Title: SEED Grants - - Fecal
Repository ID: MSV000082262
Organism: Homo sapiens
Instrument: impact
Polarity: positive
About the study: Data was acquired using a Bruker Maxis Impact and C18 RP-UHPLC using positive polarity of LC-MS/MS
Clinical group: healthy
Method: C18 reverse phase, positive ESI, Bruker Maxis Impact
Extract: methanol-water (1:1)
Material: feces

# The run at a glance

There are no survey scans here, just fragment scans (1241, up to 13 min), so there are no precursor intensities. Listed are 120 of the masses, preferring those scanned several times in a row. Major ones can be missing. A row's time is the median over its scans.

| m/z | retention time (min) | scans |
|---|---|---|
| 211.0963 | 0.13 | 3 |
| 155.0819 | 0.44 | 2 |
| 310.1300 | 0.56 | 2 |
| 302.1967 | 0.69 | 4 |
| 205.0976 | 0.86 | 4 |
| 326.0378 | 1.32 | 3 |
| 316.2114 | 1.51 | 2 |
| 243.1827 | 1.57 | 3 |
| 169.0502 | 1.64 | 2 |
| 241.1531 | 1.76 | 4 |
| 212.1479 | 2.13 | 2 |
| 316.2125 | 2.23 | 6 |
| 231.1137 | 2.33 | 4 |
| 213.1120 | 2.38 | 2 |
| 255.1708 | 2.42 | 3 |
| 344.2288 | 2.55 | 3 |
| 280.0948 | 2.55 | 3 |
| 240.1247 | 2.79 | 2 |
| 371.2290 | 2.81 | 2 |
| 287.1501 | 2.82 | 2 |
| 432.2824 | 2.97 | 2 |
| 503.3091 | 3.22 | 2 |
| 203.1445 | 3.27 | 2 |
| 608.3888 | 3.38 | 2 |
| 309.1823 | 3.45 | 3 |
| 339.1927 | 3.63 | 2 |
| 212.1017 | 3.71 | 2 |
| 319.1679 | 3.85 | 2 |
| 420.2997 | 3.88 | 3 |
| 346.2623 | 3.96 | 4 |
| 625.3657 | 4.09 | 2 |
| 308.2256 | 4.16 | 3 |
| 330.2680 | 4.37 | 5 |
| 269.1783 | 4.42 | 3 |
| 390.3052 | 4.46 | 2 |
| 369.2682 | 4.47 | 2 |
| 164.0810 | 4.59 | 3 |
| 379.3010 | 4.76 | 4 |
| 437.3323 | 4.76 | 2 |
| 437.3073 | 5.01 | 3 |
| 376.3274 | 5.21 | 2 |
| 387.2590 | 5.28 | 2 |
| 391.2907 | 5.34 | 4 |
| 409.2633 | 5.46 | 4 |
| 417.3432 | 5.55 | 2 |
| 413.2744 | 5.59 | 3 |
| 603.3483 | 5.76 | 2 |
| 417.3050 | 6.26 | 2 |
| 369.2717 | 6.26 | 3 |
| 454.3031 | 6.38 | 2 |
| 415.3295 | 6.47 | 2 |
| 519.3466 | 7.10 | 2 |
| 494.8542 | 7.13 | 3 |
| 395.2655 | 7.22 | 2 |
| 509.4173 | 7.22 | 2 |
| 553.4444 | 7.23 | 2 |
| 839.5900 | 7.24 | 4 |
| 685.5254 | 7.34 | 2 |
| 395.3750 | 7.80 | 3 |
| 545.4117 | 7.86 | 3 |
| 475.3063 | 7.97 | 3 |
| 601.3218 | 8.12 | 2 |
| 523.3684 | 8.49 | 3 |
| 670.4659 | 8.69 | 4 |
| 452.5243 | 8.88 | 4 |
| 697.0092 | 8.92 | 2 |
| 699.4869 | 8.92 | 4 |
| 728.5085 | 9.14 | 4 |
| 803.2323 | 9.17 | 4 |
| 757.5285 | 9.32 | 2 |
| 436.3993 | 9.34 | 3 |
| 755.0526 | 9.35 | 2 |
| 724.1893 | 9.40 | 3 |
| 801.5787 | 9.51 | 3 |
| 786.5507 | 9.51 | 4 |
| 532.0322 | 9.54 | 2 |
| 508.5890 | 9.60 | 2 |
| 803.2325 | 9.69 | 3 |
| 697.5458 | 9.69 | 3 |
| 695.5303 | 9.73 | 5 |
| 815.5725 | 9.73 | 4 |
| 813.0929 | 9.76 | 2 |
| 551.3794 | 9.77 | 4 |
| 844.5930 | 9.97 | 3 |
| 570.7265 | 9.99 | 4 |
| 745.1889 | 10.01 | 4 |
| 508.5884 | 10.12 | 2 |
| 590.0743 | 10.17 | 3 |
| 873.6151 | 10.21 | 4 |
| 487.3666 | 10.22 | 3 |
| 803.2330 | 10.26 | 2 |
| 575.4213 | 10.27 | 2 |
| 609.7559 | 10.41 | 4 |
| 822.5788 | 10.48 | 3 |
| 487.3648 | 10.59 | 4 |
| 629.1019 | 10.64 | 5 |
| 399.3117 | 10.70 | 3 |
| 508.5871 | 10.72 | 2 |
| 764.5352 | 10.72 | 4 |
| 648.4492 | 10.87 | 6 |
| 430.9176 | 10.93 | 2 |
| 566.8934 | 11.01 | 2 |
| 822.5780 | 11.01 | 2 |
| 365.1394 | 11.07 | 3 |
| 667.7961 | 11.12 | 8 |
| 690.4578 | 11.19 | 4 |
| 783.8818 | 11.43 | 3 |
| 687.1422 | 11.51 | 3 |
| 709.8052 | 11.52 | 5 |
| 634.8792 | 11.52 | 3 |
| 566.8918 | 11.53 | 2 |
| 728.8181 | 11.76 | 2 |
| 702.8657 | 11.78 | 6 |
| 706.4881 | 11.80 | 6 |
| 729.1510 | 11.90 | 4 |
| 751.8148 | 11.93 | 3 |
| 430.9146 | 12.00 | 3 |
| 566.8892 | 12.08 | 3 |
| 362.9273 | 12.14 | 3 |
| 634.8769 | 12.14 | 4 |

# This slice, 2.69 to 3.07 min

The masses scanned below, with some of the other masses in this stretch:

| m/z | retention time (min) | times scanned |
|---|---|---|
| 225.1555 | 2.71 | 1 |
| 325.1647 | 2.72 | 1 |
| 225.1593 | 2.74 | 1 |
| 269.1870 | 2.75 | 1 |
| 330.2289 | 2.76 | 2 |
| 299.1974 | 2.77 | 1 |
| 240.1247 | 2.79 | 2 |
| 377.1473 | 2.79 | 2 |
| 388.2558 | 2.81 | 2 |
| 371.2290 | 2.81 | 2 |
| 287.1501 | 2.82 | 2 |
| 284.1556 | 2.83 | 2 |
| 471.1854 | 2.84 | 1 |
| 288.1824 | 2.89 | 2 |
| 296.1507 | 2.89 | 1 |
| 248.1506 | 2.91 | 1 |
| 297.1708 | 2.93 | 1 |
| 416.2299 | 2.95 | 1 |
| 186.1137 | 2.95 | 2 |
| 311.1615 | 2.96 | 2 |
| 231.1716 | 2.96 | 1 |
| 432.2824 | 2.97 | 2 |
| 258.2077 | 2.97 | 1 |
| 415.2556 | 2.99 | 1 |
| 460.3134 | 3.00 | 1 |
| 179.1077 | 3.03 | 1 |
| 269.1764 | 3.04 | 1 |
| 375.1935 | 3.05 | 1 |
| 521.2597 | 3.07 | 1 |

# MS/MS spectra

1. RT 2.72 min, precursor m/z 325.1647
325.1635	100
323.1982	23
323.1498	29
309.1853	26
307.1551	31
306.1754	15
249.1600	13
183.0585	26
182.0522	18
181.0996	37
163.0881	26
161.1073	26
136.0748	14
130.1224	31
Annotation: Possibly a dimer of the ion at 163.0881. Mass differences fit H2O to 307.1551. Ranked ion formulas (unconfirmed): C11H26N4O5P+, score 0.61. The first would be C11H25N4O5P as [M+H]+. Under C11H26N4O5P+: assigned product ions: 307.1551 C11H24N4O4P+, 181.0996 C7H18O3P+, 161.1073 C10H13N2+, 130.1224 C7H16NO+.

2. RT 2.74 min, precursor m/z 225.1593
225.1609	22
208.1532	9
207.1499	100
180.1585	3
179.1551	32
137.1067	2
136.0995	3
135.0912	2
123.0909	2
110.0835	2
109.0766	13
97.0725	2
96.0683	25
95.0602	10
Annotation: [M+H]+ of C12H20N2O2; best candidate, uncertain: 8-(1-methylimidazol-2-yl)octanoic acid, Cn1ccnc1CCCCCCCC(=O)O. (p = 0.50).
Peaks:
225.1609 C12H21N2O2+ precursor
207.1499 C12H19N2O+ (H2O lost)
179.1551 C11H19N2+ (CH2O2 lost)
109.0766 C6H9N2+
95.0602 C5H7N2+
Candidates for C12H20N2O2 [M+H]+, with the chance of each:
8-(1-methylimidazol-2-yl)octanoic acid, Cn1ccnc1CCCCCCCC(=O)O: 50%
none of these: 50%

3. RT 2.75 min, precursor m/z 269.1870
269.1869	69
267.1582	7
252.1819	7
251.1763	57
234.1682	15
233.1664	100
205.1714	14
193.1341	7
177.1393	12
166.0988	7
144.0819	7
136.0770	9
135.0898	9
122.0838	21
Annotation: Ion formula probably C14H25N2O3+. (p = 0.60).
Peaks:
269.1869 C14H25N2O3+ precursor
251.1763 C14H23N2O2+ (H2O lost)
233.1664 C14H21N2O+ (2 H2O lost)
205.1714 C13H21N2+ (CH2O2 + H2O lost)
193.1341 C11H17N2O+ (C3H8O2 lost)
177.1393 C11H17N2+ (C3H8O3 lost)
144.0819 C10H10N+
136.0770 C8H10NO+
122.0838 C7H10N2+•

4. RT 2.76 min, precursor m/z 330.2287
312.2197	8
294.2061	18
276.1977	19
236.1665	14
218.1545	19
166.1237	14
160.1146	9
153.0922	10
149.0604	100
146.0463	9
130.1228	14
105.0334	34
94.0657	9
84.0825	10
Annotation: C17H32NO5+; most likely C17H31NO5 as [M+H]+. No structure assigned. (p = 0.81).
Peaks:
312.2197 C17H30NO4+ (H2O lost)
294.2061 C17H28NO3+ (2 H2O lost)
276.1977 C17H26NO2+ (3 H2O lost)
236.1665 C14H22NO2+
218.1545 C14H20NO+
166.1237 C10H16NO+
153.0922 C9H13O2+
149.0604 C9H9O2+
130.1228 C7H16NO+
105.0334 C7H5O+
94.0657 C6H8N+

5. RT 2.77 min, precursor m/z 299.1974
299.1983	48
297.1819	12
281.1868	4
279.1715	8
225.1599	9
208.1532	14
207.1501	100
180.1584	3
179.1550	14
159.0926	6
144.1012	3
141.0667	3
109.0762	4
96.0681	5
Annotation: Ion formula probably C15H27N2O4+. (p = 0.77).
Peaks:
299.1983 C15H27N2O4+ precursor
281.1868 C15H25N2O3+ (H2O lost)
225.1599 C12H21N2O2+ (C3H6O2 lost)
207.1501 C12H19N2O+ (C3H8O3 lost)
179.1550 C11H19N2+
159.0926 C10H11N2+

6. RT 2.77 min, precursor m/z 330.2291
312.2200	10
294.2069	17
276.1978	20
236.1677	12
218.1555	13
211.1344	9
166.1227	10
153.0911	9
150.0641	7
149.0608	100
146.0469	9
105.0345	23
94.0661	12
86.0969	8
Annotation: C17H32NO5+; most likely C17H31NO5 as [M+H]+. No structure assigned. (p = 0.81).
Peaks:
294.2069 C17H28NO3+ (2 H2O lost)
276.1978 C17H26NO2+ (3 H2O lost)
218.1555 C14H20NO+
211.1344 C12H19O3+
166.1227 C10H16NO+
153.0911 C9H13O2+
149.0608 C9H9O2+
105.0345 C7H5O+
94.0661 C6H8N+
86.0969 C5H12N+

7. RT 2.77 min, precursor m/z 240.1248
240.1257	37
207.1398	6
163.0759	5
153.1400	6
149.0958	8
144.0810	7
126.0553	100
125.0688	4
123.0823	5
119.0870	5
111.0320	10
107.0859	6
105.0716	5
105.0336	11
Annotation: Ion formula probably C12H18NO4+. (p = 0.75).
Peaks:
240.1257 C12H18NO4+ precursor
163.0759 C10H11O2+ (C2H7NO2 lost)
149.0958 C10H13O+ (C2H5NO3 lost)
144.0810 C10H10N+
126.0553 C6H8NO2+
107.0859 C8H11+
105.0336 C7H5O+

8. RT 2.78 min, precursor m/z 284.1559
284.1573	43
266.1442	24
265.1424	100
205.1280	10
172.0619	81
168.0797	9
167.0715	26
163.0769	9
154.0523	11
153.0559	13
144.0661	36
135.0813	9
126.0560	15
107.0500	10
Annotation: Unassigned.

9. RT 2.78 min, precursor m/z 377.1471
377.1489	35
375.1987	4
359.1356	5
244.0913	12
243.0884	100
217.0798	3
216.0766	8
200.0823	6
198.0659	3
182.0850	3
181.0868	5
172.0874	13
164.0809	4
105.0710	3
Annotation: Riboflavin, Cc1cc2nc3c(=O)[nH]c(=O)nc-3n(CC(O)C(O)C(O)CO)c2cc1C; C17H20N4O6, [M+H]+. No standard was run. (p = 0.92).
Peaks:
377.1489 C17H21N4O6+ precursor
359.1356 C17H19N4O5+ (H2O lost)
216.0766 C11H10N3O2+
200.0823 C11H10N3O+
181.0868 C10H13O3+
172.0874 C10H10N3+
Candidates for C17H20N4O6 [M+H]+, with the chance of each:
Riboflavin, Cc1cc2nc3c(=O)[nH]c(=O)nc-3n(CC(O)C(O)C(O)CO)c2cc1C: 92%
none of these: 8%

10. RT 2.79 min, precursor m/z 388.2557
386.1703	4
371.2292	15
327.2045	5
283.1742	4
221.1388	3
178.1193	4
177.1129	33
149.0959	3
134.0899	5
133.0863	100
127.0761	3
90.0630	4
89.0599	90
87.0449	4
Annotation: [M+NH4]+ of C16H34O9, probably Octaethylene glycol, OCCOCCOCCOCCOCCOCCOCCOCCO. (p = 0.87). Class: Organooxygen compounds.
Peaks:
371.2292 C16H35O9+ (NH3 lost)
177.1129 C8H17O4+ from *CCOCCOCCOCCO
133.0863 C6H13O3+ from *CCOCCOCCO
89.0599 C4H9O2+ from *CCOCCO
Candidates for C16H34O9 [M+NH4]+, with the chance of each:
Octaethylene glycol, OCCOCCOCCOCCOCCOCCOCCOCCO: 87%
none of these: 13%

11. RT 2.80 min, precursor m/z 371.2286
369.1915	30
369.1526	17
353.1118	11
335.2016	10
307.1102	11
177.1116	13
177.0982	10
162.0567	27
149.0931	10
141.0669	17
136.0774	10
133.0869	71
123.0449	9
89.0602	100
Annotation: Elutes with scan 10, and together they fit one molecule, C16H34O9, as [M+NH4]+ there and [M+H]+ here. [M+H]+ of C16H34O9; best candidate, uncertain: Octaethylene glycol, OCCOCCOCCOCCOCCOCCOCCOCCO. A better scan would help confirm this. (p = 0.64).
Peaks:
177.1116 C8H17O4+
133.0869 C6H13O3+
123.0449 C7H7O2+
89.0602 C4H9O2+
Candidates for C16H34O9 [M+H]+, with the chance of each:
Octaethylene glycol, OCCOCCOCCOCCOCCOCCOCCOCCO: 64%
none of these: 36%

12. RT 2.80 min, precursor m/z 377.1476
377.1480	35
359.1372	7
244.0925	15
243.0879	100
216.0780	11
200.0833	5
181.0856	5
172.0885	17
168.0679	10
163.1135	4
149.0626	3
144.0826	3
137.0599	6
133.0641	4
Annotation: [M+H]+ of C17H20N4O6, probably Riboflavin, Cc1cc2nc3c(=O)[nH]c(=O)nc-3n(CC(O)C(O)C(O)CO)c2cc1C. (p = 0.88).
Peaks:
377.1480 C17H21N4O6+ precursor
359.1372 C17H19N4O5+ (H2O lost)
216.0780 C11H10N3O2+
200.0833 C11H10N3O+
181.0856 C10H13O3+
168.0679 C11H8N2+•
137.0599 C8H9O2+
Candidates for C17H20N4O6 [M+H]+, with the chance of each:
Riboflavin, Cc1cc2nc3c(=O)[nH]c(=O)nc-3n(CC(O)C(O)C(O)CO)c2cc1C: 88%
none of these: 12%

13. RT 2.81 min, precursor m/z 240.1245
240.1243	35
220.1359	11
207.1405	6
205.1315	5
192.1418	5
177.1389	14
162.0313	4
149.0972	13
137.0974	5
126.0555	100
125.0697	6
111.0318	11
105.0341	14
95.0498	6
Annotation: By mass alone: 149.0972 C10H13O+, 137.0974 C9H13O+, 95.0498 C6H7O+. Ranked ion formulas (unconfirmed): C12H18NO4+, score 0.39.

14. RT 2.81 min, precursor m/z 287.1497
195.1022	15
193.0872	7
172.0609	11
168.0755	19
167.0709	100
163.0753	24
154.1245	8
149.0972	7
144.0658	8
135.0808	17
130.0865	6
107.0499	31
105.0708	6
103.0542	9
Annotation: C14H23O6+; most likely C14H22O6 as [M+H]+. No structure assigned. (p = 0.89).
Peaks:
195.1022 C11H15O3+ (C3H8O3 lost)
193.0872 C11H13O3+
167.0709 C9H11O3+
149.0972 C10H13O+
135.0808 C9H11O+
107.0499 C7H7O+
105.0708 C8H9+
103.0542 C8H7+
Candidates for C14H22O6 [M+H]+, with the chance of each:
COc1cc(CCCO)cc(OC)c1OC(CO)CO: 28%
none of these: 72%

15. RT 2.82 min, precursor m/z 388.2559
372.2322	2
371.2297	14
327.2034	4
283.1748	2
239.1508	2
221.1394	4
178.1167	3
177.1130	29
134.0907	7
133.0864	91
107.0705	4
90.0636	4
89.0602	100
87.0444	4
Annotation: [M+NH4]+ of C16H34O9, probably Octaethylene glycol, OCCOCCOCCOCCOCCOCCOCCOCCO. (p = 0.89).
Peaks:
371.2297 C16H35O9+ (NH3 lost)
327.2034 C14H31O8+ from *OCCOCCOCCOCCOCCOCCOCCO
177.1130 C8H17O4+ from *CCOCCOCCOCCO
133.0864 C6H13O3+ from *CCOCCOCCO
89.0602 C4H9O2+ from *CCOCCO
87.0444 C4H7O2+
Candidates for C16H34O9 [M+NH4]+, with the chance of each:
Octaethylene glycol, OCCOCCOCCOCCOCCOCCOCCOCCO: 89%
none of these: 11%

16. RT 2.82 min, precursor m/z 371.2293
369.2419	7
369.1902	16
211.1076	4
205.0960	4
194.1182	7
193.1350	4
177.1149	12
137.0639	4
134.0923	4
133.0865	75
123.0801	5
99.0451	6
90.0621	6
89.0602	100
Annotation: Comes out with scan 10, and together they fit one molecule, C16H34O9, as [M+NH4]+ there and [M+H]+ here. [M+H]+ of C16H34O9; best candidate, uncertain: Octaethylene glycol, OCCOCCOCCOCCOCCOCCOCCOCCO. A better scan would help confirm this. (p = 0.64).
Peaks:
133.0865 C6H13O3+
123.0801 C8H11O+
99.0451 C5H7O2+
89.0602 C4H9O2+
Candidates for C16H34O9 [M+H]+, with the chance of each:
Octaethylene glycol, OCCOCCOCCOCCOCCOCCOCCOCCO: 64%
none of these: 36%

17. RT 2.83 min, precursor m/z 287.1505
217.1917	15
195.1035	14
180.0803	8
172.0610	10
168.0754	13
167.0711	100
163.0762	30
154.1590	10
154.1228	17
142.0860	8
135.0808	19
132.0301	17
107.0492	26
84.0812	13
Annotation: By mass alone: 154.1590 C10H20N+, 84.0812 C5H10N+.

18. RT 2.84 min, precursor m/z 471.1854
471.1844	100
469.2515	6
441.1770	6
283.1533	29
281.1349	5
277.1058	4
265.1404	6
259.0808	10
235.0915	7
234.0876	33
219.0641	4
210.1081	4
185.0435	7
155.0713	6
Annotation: C20H32NaO11+; most likely C20H32O11 as [M+Na]+. No structure assigned. (p = 0.95).
Peaks:
471.1844 C20H32NaO11+ precursor
441.1770 C19H30NaO10+ (CH2O lost)
281.1349 C13H22NaO5+
277.1058 C13H18NaO5+
265.1404 C13H22NaO4+
234.0876 C11H15NaO4+•
219.0641 C10H12NaO4+
185.0435 C6H10NaO5+
155.0713 C8H11O3+
Candidates for C20H32O11 [M+Na]+, with the chance of each:
COc1cc(OC(CO)COC2OC(CO)C(O)C(O)C2O)c(OC)cc1CCCO: 16%
COc1cc(CCCO)cc(OC)c1OC(CO)COC1OC(CO)C(O)C(O)C1O (in silico): 13%
none of these: 71%

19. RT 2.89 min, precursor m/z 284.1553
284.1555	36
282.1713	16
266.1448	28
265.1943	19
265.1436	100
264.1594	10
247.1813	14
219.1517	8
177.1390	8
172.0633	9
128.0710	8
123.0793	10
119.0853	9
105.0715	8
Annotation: Unassigned.

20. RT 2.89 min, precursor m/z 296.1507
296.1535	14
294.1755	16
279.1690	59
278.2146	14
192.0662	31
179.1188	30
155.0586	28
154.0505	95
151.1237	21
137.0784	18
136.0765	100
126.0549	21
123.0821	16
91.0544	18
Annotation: Ion formula probably C15H22NO5+. (p = 0.55).
Peaks:
296.1535 C15H22NO5+ precursor
192.0662 C10H10NO3+
155.0586 C7H9NO3+•
154.0505 C7H8NO3+
136.0765 C8H10NO+
126.0549 C6H8NO2+
91.0544 C7H7+
Candidates for C15H21NO5 [M+H]+, with the chance of each:
Boc-Tyr-OMe, COC(=O)C(Cc1ccc(O)cc1)NC(=O)OC(C)(C)C: 15%
none of these: 85%

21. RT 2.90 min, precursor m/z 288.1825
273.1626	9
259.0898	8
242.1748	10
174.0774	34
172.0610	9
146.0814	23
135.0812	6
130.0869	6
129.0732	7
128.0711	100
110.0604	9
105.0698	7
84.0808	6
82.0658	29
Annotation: C14H26NO5+; most likely C14H25NO5 as [M+H]+. No structure assigned. A better scan would help confirm this. (p = 0.73).
Peaks:
242.1748 C13H24NO3+ (CH2O2 lost)
174.0774 C7H12NO4+
172.0610 C7H10NO4+
146.0814 C6H12NO3+
135.0812 C9H11O+
130.0869 C6H12NO2+
128.0711 C6H10NO2+
110.0604 C6H8NO+
105.0698 C8H9+
84.0808 C5H10N+
82.0658 C5H8N+

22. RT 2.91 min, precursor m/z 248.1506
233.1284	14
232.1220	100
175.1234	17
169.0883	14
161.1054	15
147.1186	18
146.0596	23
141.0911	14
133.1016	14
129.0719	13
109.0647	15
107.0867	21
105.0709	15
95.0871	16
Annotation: Unassigned.

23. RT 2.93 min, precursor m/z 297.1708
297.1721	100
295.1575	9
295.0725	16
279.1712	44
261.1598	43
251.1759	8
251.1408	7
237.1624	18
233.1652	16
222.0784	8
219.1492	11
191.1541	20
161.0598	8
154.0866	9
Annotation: Reads as metal adduct ion. (p = 0.54)

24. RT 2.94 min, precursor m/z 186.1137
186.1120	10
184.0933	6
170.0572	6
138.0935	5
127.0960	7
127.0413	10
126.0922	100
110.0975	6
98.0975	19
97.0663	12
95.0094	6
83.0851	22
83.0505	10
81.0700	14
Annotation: C9H16NO3+; most likely C9H15NO3 as [M+H]+. No structure assigned. (p = 0.93).
Peaks:
186.1120 C9H16NO3+ precursor
126.0922 C7H12NO+ (C2H4O2 lost)
110.0975 C7H12N+ (C2H4O3 lost)
98.0975 C6H12N+ (C3H4O3 lost)
83.0851 C6H11+
81.0700 C6H9+

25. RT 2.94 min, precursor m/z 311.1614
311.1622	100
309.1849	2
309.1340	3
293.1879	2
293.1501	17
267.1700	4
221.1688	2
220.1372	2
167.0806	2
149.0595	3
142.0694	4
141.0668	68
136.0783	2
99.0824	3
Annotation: Formula C15H22N2O5 ([M+H]+), rings plus double bonds: 6. No structure assigned.
Peaks:
311.1622 C15H23N2O5+ precursor
293.1501 C15H21N2O4+ (H2O lost)
267.1700 C14H23N2O3+ (CO2 lost)
141.0668 C6H9N2O2+

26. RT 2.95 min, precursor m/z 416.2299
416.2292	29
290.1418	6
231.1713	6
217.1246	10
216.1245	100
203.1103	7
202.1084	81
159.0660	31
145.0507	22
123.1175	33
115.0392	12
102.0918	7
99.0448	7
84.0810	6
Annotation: C20H34NO8+; most likely C20H33NO8 as [M+H]+. No structure assigned. (p = 0.94).
Peaks:
416.2292 C20H34NO8+ precursor
216.1245 C10H18NO4+
202.1084 C9H16NO4+
159.0660 C7H11O4+
145.0507 C6H9O4+
123.1175 C9H15+
115.0392 C5H7O3+
102.0918 C5H12NO+
99.0448 C5H7O2+
84.0810 C5H10N+

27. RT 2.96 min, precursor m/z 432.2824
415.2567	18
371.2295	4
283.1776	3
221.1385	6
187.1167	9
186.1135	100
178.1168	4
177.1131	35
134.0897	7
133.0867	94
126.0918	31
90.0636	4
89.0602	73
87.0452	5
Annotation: Composition C18H42NO10+; not identified further. (p = 1.00). Class: Organooxygen compounds.
Peaks:
415.2567 C18H39O10+ (NH3 lost)
221.1385 C10H21O5+
186.1135 C9H16NO3+
177.1131 C8H17O4+
133.0867 C6H13O3+
89.0602 C4H9O2+
87.0452 C4H7O2+

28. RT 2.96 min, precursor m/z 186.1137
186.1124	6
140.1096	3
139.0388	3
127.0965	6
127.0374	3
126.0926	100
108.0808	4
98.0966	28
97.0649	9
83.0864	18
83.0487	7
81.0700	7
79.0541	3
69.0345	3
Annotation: C9H16NO3+; most likely C9H15NO3 as [M+H]+. No structure assigned. (p = 0.97).
Peaks:
186.1124 C9H16NO3+ precursor
126.0926 C7H12NO+ (C2H4O2 lost)
108.0808 C7H10N+ (C2H6O3 lost)
98.0966 C6H12N+ (C3H4O3 lost)
97.0649 C6H9O+ (C3H7NO2 lost)
83.0864 C6H11+
83.0487 C5H7O+
81.0700 C6H9+

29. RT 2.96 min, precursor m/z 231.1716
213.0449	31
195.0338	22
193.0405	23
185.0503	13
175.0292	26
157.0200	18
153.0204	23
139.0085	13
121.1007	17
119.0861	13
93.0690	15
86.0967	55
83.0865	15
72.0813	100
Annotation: C11H23N2O3+; most likely C11H22N2O3 as [M+H]+. No structure assigned. A better scan would help confirm this. (p = 0.72).
Peaks:
121.1007 C9H13+
119.0861 C9H11+
86.0967 C5H12N+
83.0865 C6H11+
72.0813 C4H10N+

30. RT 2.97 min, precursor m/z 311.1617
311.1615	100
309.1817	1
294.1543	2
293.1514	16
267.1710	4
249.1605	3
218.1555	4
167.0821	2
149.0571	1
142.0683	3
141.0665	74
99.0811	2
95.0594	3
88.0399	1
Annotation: Level 4: C15H22N2O5 | [M+H]+.
Peaks:
311.1615 C15H23N2O5+ precursor
293.1514 C15H21N2O4+ (H2O lost)
267.1710 C14H23N2O3+ (CO2 lost)
218.1555 C14H20NO+ (CH3NO4 lost)
141.0665 C6H9N2O2+

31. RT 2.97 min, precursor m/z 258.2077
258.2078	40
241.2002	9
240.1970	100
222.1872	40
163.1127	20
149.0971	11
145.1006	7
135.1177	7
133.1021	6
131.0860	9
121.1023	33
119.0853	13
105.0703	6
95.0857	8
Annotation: C14H28NO3+; most likely C14H27NO3 as [M+H]+. No structure assigned. (p = 0.90).
Peaks:
258.2078 C14H28NO3+ precursor
240.1970 C14H26NO2+ (H2O lost)
222.1872 C14H24NO+ (2 H2O lost)
163.1127 C11H15O+
145.1006 C11H13+
135.1177 C10H15+
133.1021 C10H13+
131.0860 C10H11+
121.1023 C9H13+
119.0853 C9H11+
105.0703 C8H9+
95.0857 C7H11+

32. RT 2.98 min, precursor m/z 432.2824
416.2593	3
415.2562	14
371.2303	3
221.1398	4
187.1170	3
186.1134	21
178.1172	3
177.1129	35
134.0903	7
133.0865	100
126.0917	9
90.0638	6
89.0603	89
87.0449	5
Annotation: Composition C18H42NO10+; not identified further. (p = 1.00).
Peaks:
415.2562 C18H39O10+ (NH3 lost)
221.1398 C10H21O5+
186.1134 C9H16NO3+
177.1129 C8H17O4+
133.0865 C6H13O3+
89.0603 C4H9O2+
87.0449 C4H7O2+

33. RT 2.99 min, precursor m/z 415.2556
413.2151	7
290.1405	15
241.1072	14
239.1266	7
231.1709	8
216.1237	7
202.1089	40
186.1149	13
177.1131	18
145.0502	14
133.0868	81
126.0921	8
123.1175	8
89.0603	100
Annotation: [M+H]+ of C18H38O10, probably Nonaethylene glycol, OCCOCCOCCOCCOCCOCCOCCOCCOCCO. (p = 0.77). Class: Organooxygen compounds.
Peaks:
177.1131 C8H17O4+ from *CCOCCOCCOCCO
145.0502 C6H9O4+
133.0868 C6H13O3+ from *CCOCCOCCO
123.1175 C9H15+
89.0603 C4H9O2+ from *CCOCCO
Candidates for C18H38O10 [M+H]+, with the chance of each:
Nonaethylene glycol, OCCOCCOCCOCCOCCOCCOCCOCCOCCO: 77%
none of these: 23%

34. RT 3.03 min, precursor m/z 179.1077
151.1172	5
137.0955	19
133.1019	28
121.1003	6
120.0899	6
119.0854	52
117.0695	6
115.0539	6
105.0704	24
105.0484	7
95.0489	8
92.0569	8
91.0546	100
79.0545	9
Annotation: Composition C11H15O2+; not identified further. (p = 1.00).
Peaks:
137.0955 C9H13O+ (C2H2O lost)
133.1019 C10H13+ (CH2O2 lost)
119.0854 C9H11+ (C2H4O2 lost)
117.0695 C9H9+ (C2H6O2 lost)
115.0539 C9H7+
105.0704 C8H9+ (C3H6O2 lost)
95.0489 C6H7O+ (C5H8O lost)
91.0546 C7H7+ (C4H8O2 lost)
79.0545 C6H7+

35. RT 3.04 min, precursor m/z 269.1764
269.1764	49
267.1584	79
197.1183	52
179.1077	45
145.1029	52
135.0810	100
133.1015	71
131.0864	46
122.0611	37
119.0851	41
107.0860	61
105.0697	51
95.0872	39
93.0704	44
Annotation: Composition C15H25O4+; not identified further. (p = 1.00).
Peaks:
269.1764 C15H25O4+ precursor
197.1183 C11H17O3+ (C4H8O lost)
179.1077 C11H15O2+ (C4H10O2 lost)
135.0810 C9H11O+
133.1015 C10H13+
131.0864 C10H11+
119.0851 C9H11+
107.0860 C8H11+
105.0697 C8H9+
93.0704 C7H9+
Candidates for C15H24O4 [M+H]+, with the chance of each:
Deoxydihydro-artemisinin, CC1CCC2C(C)C(O)OC3OC4(C)CCC1C32O4: 6%
CC1CCC2C(C)COC3OC4(C)CCC1C32OO4: 4%
none of these: 90%

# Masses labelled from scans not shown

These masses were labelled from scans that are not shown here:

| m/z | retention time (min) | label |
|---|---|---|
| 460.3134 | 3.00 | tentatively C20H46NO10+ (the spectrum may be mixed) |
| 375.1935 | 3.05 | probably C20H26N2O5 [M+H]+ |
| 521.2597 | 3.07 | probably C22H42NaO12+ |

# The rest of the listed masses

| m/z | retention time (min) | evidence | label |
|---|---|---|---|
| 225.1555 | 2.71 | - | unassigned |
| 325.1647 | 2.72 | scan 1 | unassigned |
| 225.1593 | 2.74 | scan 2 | tentatively 8-(1-methylimidazol-2-yl)octanoic acid, C12H20N2O2 [M+H]+ |
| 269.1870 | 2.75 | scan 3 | tentatively C14H25N2O3+ |
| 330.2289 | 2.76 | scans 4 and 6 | probably C17H31NO5 [M+H]+ |
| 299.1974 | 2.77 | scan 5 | tentatively C15H27N2O4+ |
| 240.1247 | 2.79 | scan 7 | tentatively C12H18NO4+ |
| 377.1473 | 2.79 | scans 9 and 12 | Riboflavin, C17H20N4O6 [M+H]+ |
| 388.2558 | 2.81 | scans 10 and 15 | likely Octaethylene glycol, C16H34O9 [M+NH4]+, usually a lab contaminant |
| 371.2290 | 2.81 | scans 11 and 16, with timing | probably [M+H]+ of the molecule that gives 388.2558 (likely Octaethylene glycol), usually a lab contaminant |
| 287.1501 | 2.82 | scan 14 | probably C14H22O6 [M+H]+ |
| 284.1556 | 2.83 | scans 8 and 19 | unassigned |
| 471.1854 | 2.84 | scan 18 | probably C20H32O11 [M+Na]+ |
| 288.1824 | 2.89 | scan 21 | probably C14H25NO5 [M+H]+ |
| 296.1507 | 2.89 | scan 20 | tentatively C15H22NO5+ |
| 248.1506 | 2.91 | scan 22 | unassigned |
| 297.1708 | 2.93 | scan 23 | probably a metal adduct ion |
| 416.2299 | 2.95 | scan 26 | probably C20H33NO8 [M+H]+ |
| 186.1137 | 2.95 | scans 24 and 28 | probably C9H15NO3 [M+H]+ |
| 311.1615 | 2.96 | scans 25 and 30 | probably C15H22N2O5 [M+H]+ |
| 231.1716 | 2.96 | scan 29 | probably C11H22N2O3 [M+H]+ |
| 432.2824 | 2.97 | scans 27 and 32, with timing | probably [M+NH4]+ of the molecule that gives 415.2556 (likely Nonaethylene glycol), usually a lab contaminant |
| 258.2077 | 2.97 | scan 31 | probably C14H27NO3 [M+H]+ |
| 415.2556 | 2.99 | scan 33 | likely Nonaethylene glycol, C18H38O10 [M+H]+, usually a lab contaminant |
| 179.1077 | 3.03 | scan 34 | C11H15O2+ |
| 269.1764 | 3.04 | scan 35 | C15H25O4+ |

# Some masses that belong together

- At 2.81 min, 2 masses probably come from one molecule, likely Octaethylene glycol (C16H34O9), usually a lab contaminant: 388.2558 [M+NH4]+ and 371.2290 [M+H]+.
- At 2.99 min, 2 masses probably come from one molecule, likely Nonaethylene glycol (C18H38O10), usually a lab contaminant: 415.2556 [M+H]+ and 432.2824 [M+NH4]+.